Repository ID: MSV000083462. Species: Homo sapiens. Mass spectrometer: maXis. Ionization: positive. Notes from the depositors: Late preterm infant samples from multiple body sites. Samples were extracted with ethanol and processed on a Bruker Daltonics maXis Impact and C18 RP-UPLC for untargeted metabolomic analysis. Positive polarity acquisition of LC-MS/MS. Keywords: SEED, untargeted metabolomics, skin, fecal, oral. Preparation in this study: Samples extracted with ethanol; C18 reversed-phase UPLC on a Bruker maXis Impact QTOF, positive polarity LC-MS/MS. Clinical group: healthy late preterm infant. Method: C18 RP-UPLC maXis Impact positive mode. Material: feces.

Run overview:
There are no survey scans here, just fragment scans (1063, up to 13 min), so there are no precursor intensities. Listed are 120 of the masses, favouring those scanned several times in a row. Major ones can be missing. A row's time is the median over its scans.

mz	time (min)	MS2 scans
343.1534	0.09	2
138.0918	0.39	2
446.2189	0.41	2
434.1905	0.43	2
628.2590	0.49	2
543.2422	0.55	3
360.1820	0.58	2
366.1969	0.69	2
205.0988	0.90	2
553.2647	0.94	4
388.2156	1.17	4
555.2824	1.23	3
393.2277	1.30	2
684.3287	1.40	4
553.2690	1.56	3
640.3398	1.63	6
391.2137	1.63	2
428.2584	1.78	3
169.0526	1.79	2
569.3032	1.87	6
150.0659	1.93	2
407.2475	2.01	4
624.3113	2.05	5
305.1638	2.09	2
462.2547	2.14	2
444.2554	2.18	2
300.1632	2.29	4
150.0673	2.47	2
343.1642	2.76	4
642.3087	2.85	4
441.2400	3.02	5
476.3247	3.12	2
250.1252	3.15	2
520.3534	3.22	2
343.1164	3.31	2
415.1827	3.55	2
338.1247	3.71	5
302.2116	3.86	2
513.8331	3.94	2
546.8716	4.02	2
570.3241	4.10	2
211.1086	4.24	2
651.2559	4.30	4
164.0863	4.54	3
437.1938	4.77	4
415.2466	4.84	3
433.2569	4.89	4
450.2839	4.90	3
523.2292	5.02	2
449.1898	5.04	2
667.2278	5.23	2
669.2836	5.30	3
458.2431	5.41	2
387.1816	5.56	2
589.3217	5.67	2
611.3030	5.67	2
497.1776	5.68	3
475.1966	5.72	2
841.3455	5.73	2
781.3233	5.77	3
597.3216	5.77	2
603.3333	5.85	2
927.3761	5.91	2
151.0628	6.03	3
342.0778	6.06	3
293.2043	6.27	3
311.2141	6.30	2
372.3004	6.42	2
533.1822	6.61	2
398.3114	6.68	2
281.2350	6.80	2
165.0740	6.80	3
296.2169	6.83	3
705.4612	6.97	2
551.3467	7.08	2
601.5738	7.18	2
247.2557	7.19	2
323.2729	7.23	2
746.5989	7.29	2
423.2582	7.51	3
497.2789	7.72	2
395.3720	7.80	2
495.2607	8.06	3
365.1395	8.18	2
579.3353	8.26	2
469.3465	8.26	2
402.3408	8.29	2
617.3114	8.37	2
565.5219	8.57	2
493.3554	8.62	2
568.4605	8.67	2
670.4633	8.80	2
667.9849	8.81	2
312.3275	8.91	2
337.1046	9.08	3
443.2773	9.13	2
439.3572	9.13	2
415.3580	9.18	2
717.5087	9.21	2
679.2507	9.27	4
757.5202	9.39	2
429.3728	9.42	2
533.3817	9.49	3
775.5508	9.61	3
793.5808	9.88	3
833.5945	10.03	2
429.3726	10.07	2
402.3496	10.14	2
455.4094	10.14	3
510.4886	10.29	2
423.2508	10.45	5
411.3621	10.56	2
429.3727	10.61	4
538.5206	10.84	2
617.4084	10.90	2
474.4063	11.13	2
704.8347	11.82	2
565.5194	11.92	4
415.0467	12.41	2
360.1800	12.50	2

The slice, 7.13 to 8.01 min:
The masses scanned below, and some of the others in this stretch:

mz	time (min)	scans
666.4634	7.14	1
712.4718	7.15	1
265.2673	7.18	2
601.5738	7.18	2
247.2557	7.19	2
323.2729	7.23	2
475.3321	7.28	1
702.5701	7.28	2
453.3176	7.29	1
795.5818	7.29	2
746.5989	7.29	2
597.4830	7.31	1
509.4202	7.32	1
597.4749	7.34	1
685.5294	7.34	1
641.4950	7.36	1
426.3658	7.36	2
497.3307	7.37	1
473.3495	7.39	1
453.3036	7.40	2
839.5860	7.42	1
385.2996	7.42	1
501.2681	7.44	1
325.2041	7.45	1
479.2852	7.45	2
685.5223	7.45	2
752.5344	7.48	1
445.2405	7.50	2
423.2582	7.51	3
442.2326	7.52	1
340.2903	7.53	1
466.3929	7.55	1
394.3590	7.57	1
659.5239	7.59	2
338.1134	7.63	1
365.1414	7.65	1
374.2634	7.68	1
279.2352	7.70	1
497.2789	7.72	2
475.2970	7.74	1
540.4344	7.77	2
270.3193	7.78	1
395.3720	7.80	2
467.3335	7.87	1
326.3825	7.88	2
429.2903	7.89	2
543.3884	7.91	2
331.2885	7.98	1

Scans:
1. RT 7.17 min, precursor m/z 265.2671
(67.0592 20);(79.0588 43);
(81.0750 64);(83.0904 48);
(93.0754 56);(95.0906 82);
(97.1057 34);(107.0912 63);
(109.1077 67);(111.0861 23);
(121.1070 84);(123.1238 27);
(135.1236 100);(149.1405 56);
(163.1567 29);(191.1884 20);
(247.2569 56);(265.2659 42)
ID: Best ion formula, uncertain: C17H33N2+. Much of the strong signal is not assigned to this ion.

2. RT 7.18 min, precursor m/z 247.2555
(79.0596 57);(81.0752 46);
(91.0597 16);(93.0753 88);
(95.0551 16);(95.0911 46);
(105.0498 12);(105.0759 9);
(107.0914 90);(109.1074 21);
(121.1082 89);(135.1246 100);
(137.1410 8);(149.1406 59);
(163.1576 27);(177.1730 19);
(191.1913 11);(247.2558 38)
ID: Losses from the precursor: C4H8 to 191.1913.

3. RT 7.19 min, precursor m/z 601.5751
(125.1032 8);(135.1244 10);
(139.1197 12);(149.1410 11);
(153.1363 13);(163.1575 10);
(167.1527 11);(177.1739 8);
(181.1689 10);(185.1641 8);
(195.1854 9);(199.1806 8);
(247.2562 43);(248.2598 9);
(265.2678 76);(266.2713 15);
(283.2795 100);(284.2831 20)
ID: Low-mass fragments fit 163.1575 C6H19N4O+, 149.1410 C5H17N4O+.

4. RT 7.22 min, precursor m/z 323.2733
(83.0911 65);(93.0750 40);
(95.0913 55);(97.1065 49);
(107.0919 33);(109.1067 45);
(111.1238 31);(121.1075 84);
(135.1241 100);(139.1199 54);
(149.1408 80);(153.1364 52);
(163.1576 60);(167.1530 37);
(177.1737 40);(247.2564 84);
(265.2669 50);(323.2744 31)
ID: No confident match or formula.

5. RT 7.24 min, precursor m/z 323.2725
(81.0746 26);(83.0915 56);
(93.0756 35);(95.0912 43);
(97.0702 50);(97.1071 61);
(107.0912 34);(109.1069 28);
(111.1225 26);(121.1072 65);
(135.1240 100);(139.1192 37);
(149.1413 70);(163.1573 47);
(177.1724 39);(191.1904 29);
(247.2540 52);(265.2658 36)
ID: Unknown.

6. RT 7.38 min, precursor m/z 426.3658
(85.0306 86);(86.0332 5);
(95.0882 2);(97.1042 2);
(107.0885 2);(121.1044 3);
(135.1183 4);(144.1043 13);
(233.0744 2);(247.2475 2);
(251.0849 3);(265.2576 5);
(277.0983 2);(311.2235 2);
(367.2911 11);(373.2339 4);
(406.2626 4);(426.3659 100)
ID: Losses from the precursor: C3H9N to 367.2911. Low-mass fragments fit 144.1043 C7H14NO2+, 85.0306 C4H5O2+.

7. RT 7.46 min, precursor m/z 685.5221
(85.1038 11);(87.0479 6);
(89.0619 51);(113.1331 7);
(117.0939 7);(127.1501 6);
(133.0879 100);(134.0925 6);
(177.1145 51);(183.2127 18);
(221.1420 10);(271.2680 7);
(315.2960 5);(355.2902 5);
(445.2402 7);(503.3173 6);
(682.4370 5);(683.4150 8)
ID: Likely formula C35H72O12 ([M+H]+, ion C35H73O12+).
Structure candidates for C35H72O12 [M+H]+, most likely first: CCCCCCCCCCCCCOCCOCCOCCOCCOCCOCCOCCOCCOCCOCCOCCO (0.42) | CC(C)CCCCCCCCCCOCCOCCOCCOCCOCCOCCOCCOCCOCCOCCOCCO (0.05) | none of these (0.53)
Peaks: 89.0619 C4H9O2+ | 113.1331 C8H17+ | 127.1501 C9H19+ | 133.0879 C6H13O3+ | 177.1145 C8H17O4+ | 183.2127 C13H27+

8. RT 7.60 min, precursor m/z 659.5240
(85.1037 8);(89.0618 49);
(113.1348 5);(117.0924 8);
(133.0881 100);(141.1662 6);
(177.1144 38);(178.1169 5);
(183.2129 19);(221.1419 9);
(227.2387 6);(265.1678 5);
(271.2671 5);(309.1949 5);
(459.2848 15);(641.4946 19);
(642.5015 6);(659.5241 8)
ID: Best ion formula, uncertain: C39H72NaO6+. This spectrum alone may not be enough to confirm it.
Peaks: 113.1348 C8H17+ | 117.0924 C6H13O2+ | 141.1662 C10H21+ | 183.2129 C13H27+ | 221.1419 C10H21O5+ | 227.2387 C15H31O+ | 265.1678 C12H25O6+ | 271.2671 C17H35O2+ | 659.5241 precursor

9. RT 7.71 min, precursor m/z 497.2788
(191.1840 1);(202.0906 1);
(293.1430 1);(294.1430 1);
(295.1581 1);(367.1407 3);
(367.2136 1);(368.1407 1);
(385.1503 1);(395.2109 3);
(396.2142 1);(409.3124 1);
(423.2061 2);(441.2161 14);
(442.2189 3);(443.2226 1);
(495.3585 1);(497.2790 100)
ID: Best ion formula, uncertain: C24H42NaO9+. This scan alone may not settle the call.
Peaks: 295.1581 C16H23O5+ | 367.1407 C16H24NaO8+ | 385.1503 C16H26NaO9+ | 395.2109 C21H31O7+ | 441.2161 C20H34NaO9+ (C4H8 lost) | 497.2790 precursor

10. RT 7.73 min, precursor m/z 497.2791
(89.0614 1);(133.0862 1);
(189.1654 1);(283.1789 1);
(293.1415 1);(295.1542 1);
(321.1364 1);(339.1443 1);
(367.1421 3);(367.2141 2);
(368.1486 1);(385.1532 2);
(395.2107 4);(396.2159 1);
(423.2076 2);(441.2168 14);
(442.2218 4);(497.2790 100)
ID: Best ion formula, uncertain: C24H42NaO9+. This scan alone may not settle the call.

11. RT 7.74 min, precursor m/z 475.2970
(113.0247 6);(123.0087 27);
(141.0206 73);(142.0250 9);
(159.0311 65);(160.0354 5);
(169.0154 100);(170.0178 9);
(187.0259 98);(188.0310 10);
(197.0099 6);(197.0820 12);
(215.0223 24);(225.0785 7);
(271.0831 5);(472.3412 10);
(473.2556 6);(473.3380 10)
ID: Likely formula C24H42O9 ([M+H]+, ion C24H43O9+). This scan alone may not settle the call.
Peaks: 113.0247 C5H5O3+ | 141.0206 C6H5O4+ | 159.0311 C6H7O5+ | 169.0154 C7H5O5+ | 187.0259 C7H7O6+ | 197.0099 C8H5O6+ | 197.0820 C10H13O4+ | 225.0785 C11H13O5+

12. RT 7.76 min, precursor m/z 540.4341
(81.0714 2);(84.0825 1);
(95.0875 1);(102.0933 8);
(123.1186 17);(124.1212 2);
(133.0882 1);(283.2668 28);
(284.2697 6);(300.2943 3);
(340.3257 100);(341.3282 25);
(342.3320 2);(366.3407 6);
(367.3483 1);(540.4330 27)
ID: Likely formula C31H57NO6 ([M+H]+, ion C31H58NO6+). Class: Fatty Acyls.
Structure candidates for C31H57NO6 [M+H]+, most likely first: CCCCCCCCCCCCCCCC(=O)OCCN1C(C)(C)CC(OC(=O)CCC(=O)O)CC1(C)C (in silico) (0.23) | none of these (0.77)
Peaks: 102.0933 C5H12NO+ | 123.1186 C9H15+ | 283.2668 C18H35O2+ | 340.3257 C21H42NO2+ | 366.3407 C23H44NO2+ | 540.4330 precursor

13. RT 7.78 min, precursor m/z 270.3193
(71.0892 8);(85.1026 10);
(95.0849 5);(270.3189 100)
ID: Composition C18H40N+; not identified further. This scan alone may not settle the call.

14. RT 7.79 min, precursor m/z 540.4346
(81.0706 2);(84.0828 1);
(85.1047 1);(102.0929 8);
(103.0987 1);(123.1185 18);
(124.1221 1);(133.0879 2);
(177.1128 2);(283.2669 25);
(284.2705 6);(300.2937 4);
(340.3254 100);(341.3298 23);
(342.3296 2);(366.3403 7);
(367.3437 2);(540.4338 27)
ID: Likely formula C31H57NO6 ([M+H]+, ion C31H58NO6+).
Structure candidates for C31H57NO6 [M+H]+, most likely first: CCCCCCCCCCCCCCCC(=O)OCCN1C(C)(C)CC(OC(=O)CCC(=O)O)CC1(C)C (in silico) (0.23) | none of these (0.77)
Peaks: 102.0929 C5H12NO+ | 123.1185 C9H15+ | 283.2669 C18H35O2+ | 300.2937 C18H38NO2+ | 340.3254 C21H42NO2+ | 366.3403 C23H44NO2+ | 540.4338 precursor

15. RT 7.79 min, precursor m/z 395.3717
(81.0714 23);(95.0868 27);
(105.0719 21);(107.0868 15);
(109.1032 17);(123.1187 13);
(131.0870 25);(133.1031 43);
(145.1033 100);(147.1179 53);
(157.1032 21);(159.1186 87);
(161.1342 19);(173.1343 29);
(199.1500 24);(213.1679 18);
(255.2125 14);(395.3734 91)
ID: Likely formula C29H50O2 ([M+H-2H2O]+, ion C29H47+).
Peaks: 81.0714 C6H9+ | 95.0868 C7H11+ | 105.0719 C8H9+ | 107.0868 C8H11+ | 109.1032 C8H13+ | 123.1187 C9H15+ | 131.0870 C10H11+ | 133.1031 C10H13+ | 145.1033 C11H13+ | 147.1179 C11H15+ | 157.1032 C12H13+ | 159.1186 C12H15+ | 161.1342 C12H17+ | 173.1343 C13H17+ | 199.1500 C15H19+ | 255.2125 C19H27+ | 395.3734 precursor

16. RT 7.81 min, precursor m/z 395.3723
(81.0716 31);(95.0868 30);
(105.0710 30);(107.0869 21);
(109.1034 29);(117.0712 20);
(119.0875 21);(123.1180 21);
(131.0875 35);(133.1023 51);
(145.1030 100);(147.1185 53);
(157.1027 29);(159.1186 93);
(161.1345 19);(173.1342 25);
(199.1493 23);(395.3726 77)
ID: Best ion formula, uncertain: C29H47+. This scan alone may not settle the call.
Peaks: 81.0716 C6H9+ | 95.0868 C7H11+ | 105.0710 C8H9+ | 107.0869 C8H11+ | 109.1034 C8H13+ | 117.0712 C9H9+ | 119.0875 C9H11+ | 123.1180 C9H15+ | 131.0875 C10H11+ | 133.1023 C10H13+ | 145.1030 C11H13+ | 147.1185 C11H15+ | 157.1027 C12H13+ | 159.1186 C12H15+ | 161.1345 C12H17+ | 173.1342 C13H17+ | 199.1493 C15H19+ | 395.3726 precursor

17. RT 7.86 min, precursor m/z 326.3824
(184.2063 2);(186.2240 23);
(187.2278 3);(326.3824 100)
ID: [M]+ of C22H48N; a weak lead is Didecyl-dimethylammonium, CCCCCCCCCC[N+](C)(C)CCCCCCCCCC or something close to it. This scan alone may not settle the call.
Peaks: 184.2063 C12H26N+ | 186.2240 C12H28N+ | 326.3824 precursor

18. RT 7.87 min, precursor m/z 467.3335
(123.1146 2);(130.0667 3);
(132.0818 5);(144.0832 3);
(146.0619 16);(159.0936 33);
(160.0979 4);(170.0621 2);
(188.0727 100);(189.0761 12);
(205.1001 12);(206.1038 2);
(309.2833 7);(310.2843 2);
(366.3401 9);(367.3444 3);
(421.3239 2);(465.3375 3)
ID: A weak lead: FA 18:2 amide of tryptophan, C29H42N2O3, [M+H]+.
Peaks: 132.0818 C9H10N+ | 146.0619 C9H8NO+ | 159.0936 C10H11N2+ | 188.0727 C11H10NO2+ | 309.2833 C20H37O2+

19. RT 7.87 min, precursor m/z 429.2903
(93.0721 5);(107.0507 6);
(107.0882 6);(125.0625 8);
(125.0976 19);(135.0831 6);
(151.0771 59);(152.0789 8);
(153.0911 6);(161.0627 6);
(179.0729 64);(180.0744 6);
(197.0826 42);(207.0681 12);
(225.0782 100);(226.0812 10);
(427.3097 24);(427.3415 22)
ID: Best ion formula, uncertain: C23H41O7+. This scan alone may not settle the call.
Peaks: 93.0721 C7H9+ | 107.0507 C7H7O+ | 125.0976 C8H13O+ | 151.0771 C9H11O2+ | 153.0911 C9H13O2+ | 179.0729 C10H11O3+ | 197.0826 C10H13O4+ | 207.0681 C11H11O4+ | 225.0782 C11H13O5+

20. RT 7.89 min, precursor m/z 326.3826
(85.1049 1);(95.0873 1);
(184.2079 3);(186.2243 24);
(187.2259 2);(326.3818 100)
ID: [M]+ of C22H48N; a weak lead is Didecyl-dimethylammonium, CCCCCCCCCC[N+](C)(C)CCCCCCCCCC or something close to it. This scan alone may not settle the call.
Peaks: 184.2079 C12H26N+ | 186.2243 C12H28N+ | 326.3818 precursor

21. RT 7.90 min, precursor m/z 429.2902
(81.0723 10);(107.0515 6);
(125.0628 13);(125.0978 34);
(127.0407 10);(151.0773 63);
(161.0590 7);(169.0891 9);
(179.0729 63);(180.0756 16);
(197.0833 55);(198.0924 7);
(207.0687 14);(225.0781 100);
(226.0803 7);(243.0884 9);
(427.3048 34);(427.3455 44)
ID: Likely formula C23H40O7 ([M+H]+, ion C23H41O7+). This scan alone may not settle the call.
Peaks: 107.0515 C7H7O+ | 125.0978 C8H13O+ | 127.0407 C6H7O3+ | 151.0773 C9H11O2+ | 161.0590 C10H9O2+ | 179.0729 C10H11O3+ | 197.0833 C10H13O4+ | 225.0781 C11H13O5+ | 243.0884 C11H15O6+

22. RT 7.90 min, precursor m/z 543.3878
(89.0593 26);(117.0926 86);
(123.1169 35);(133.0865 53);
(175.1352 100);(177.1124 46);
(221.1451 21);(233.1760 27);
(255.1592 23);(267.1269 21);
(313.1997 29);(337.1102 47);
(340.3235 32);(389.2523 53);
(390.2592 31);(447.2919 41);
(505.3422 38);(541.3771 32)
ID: Low-mass fragments fit 89.0593 C4H9O2+. Commonly read as 89.0593 (polyethylene glycol unit), though other structures fit. Candidate ion formulas, none certain: C30H55O8+ 0.20.

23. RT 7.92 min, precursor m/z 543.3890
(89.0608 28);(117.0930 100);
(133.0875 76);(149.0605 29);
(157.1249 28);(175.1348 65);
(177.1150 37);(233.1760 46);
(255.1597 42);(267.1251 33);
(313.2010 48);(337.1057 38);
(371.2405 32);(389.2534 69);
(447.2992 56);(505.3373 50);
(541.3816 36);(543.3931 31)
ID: Low-mass fragments fit 89.0608 C4H9O2+. Commonly read as 89.0608 (polyethylene glycol unit), though other structures fit.

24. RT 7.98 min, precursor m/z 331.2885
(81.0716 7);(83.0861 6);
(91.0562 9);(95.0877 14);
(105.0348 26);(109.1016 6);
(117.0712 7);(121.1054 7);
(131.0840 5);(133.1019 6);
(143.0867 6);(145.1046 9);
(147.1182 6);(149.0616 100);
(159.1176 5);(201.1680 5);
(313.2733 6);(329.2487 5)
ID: Best ion formula, uncertain: C19H39O4+. This scan alone may not settle the call. Much of the strong signal is not assigned to this ion.

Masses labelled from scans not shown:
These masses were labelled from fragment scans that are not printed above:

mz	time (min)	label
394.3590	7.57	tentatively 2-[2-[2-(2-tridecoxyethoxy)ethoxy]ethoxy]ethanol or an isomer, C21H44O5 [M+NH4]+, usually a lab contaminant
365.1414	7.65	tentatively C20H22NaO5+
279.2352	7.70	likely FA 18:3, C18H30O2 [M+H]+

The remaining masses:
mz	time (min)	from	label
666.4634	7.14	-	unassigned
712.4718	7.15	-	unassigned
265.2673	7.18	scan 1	tentatively C17H33N2+ (the spectrum may be mixed)
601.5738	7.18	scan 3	unassigned
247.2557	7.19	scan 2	unassigned
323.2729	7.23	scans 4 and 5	unassigned
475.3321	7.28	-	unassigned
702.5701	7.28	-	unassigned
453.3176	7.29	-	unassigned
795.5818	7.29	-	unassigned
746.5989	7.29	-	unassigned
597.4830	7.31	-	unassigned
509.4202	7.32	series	probably a PEG-type polymer or detergent, one of a series 44.026 Da apart in neutral mass
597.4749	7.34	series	probably a PEG-type polymer or detergent, one of a series 44.026 Da apart in neutral mass
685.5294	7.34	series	probably a PEG-type polymer or detergent, one of a series 44.026 Da apart in neutral mass
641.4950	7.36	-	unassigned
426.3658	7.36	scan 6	unassigned
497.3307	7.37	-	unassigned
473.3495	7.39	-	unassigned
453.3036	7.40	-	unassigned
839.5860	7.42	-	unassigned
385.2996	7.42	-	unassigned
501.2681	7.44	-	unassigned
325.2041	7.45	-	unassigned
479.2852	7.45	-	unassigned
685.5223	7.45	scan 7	probably C35H72O12 [M+H]+
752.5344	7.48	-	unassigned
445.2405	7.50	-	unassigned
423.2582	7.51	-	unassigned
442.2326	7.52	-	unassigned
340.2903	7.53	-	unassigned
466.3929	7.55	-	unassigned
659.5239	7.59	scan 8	tentatively C39H72NaO6+
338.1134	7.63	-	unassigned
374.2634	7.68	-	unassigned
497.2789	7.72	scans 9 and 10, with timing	probably [M+Na]+ of the molecule that gives 475.2970 (C24H42O9)
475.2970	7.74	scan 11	probably C24H42O9 [M+H]+
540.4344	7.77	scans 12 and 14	probably C31H57NO6 [M+H]+
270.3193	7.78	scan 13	probably C18H40N+
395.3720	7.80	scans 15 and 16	probably C29H50O2 [M+H-2H2O]+
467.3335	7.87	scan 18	tentatively FA 18:2 amide of tryptophan, C29H42N2O3 [M+H]+
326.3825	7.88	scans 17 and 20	tentatively Didecyl-dimethylammonium or an isomer, C22H48N [M]+, usually a lab contaminant
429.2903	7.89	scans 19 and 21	probably C23H40O7 [M+H]+
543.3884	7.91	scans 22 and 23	unassigned
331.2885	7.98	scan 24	tentatively C19H39O4+ (the spectrum may be mixed)

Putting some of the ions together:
- At 7.74 min, 2 masses probably come from one molecule, C24H42O9: 475.2970 [M+H]+ and 497.2789 [M+Na]+.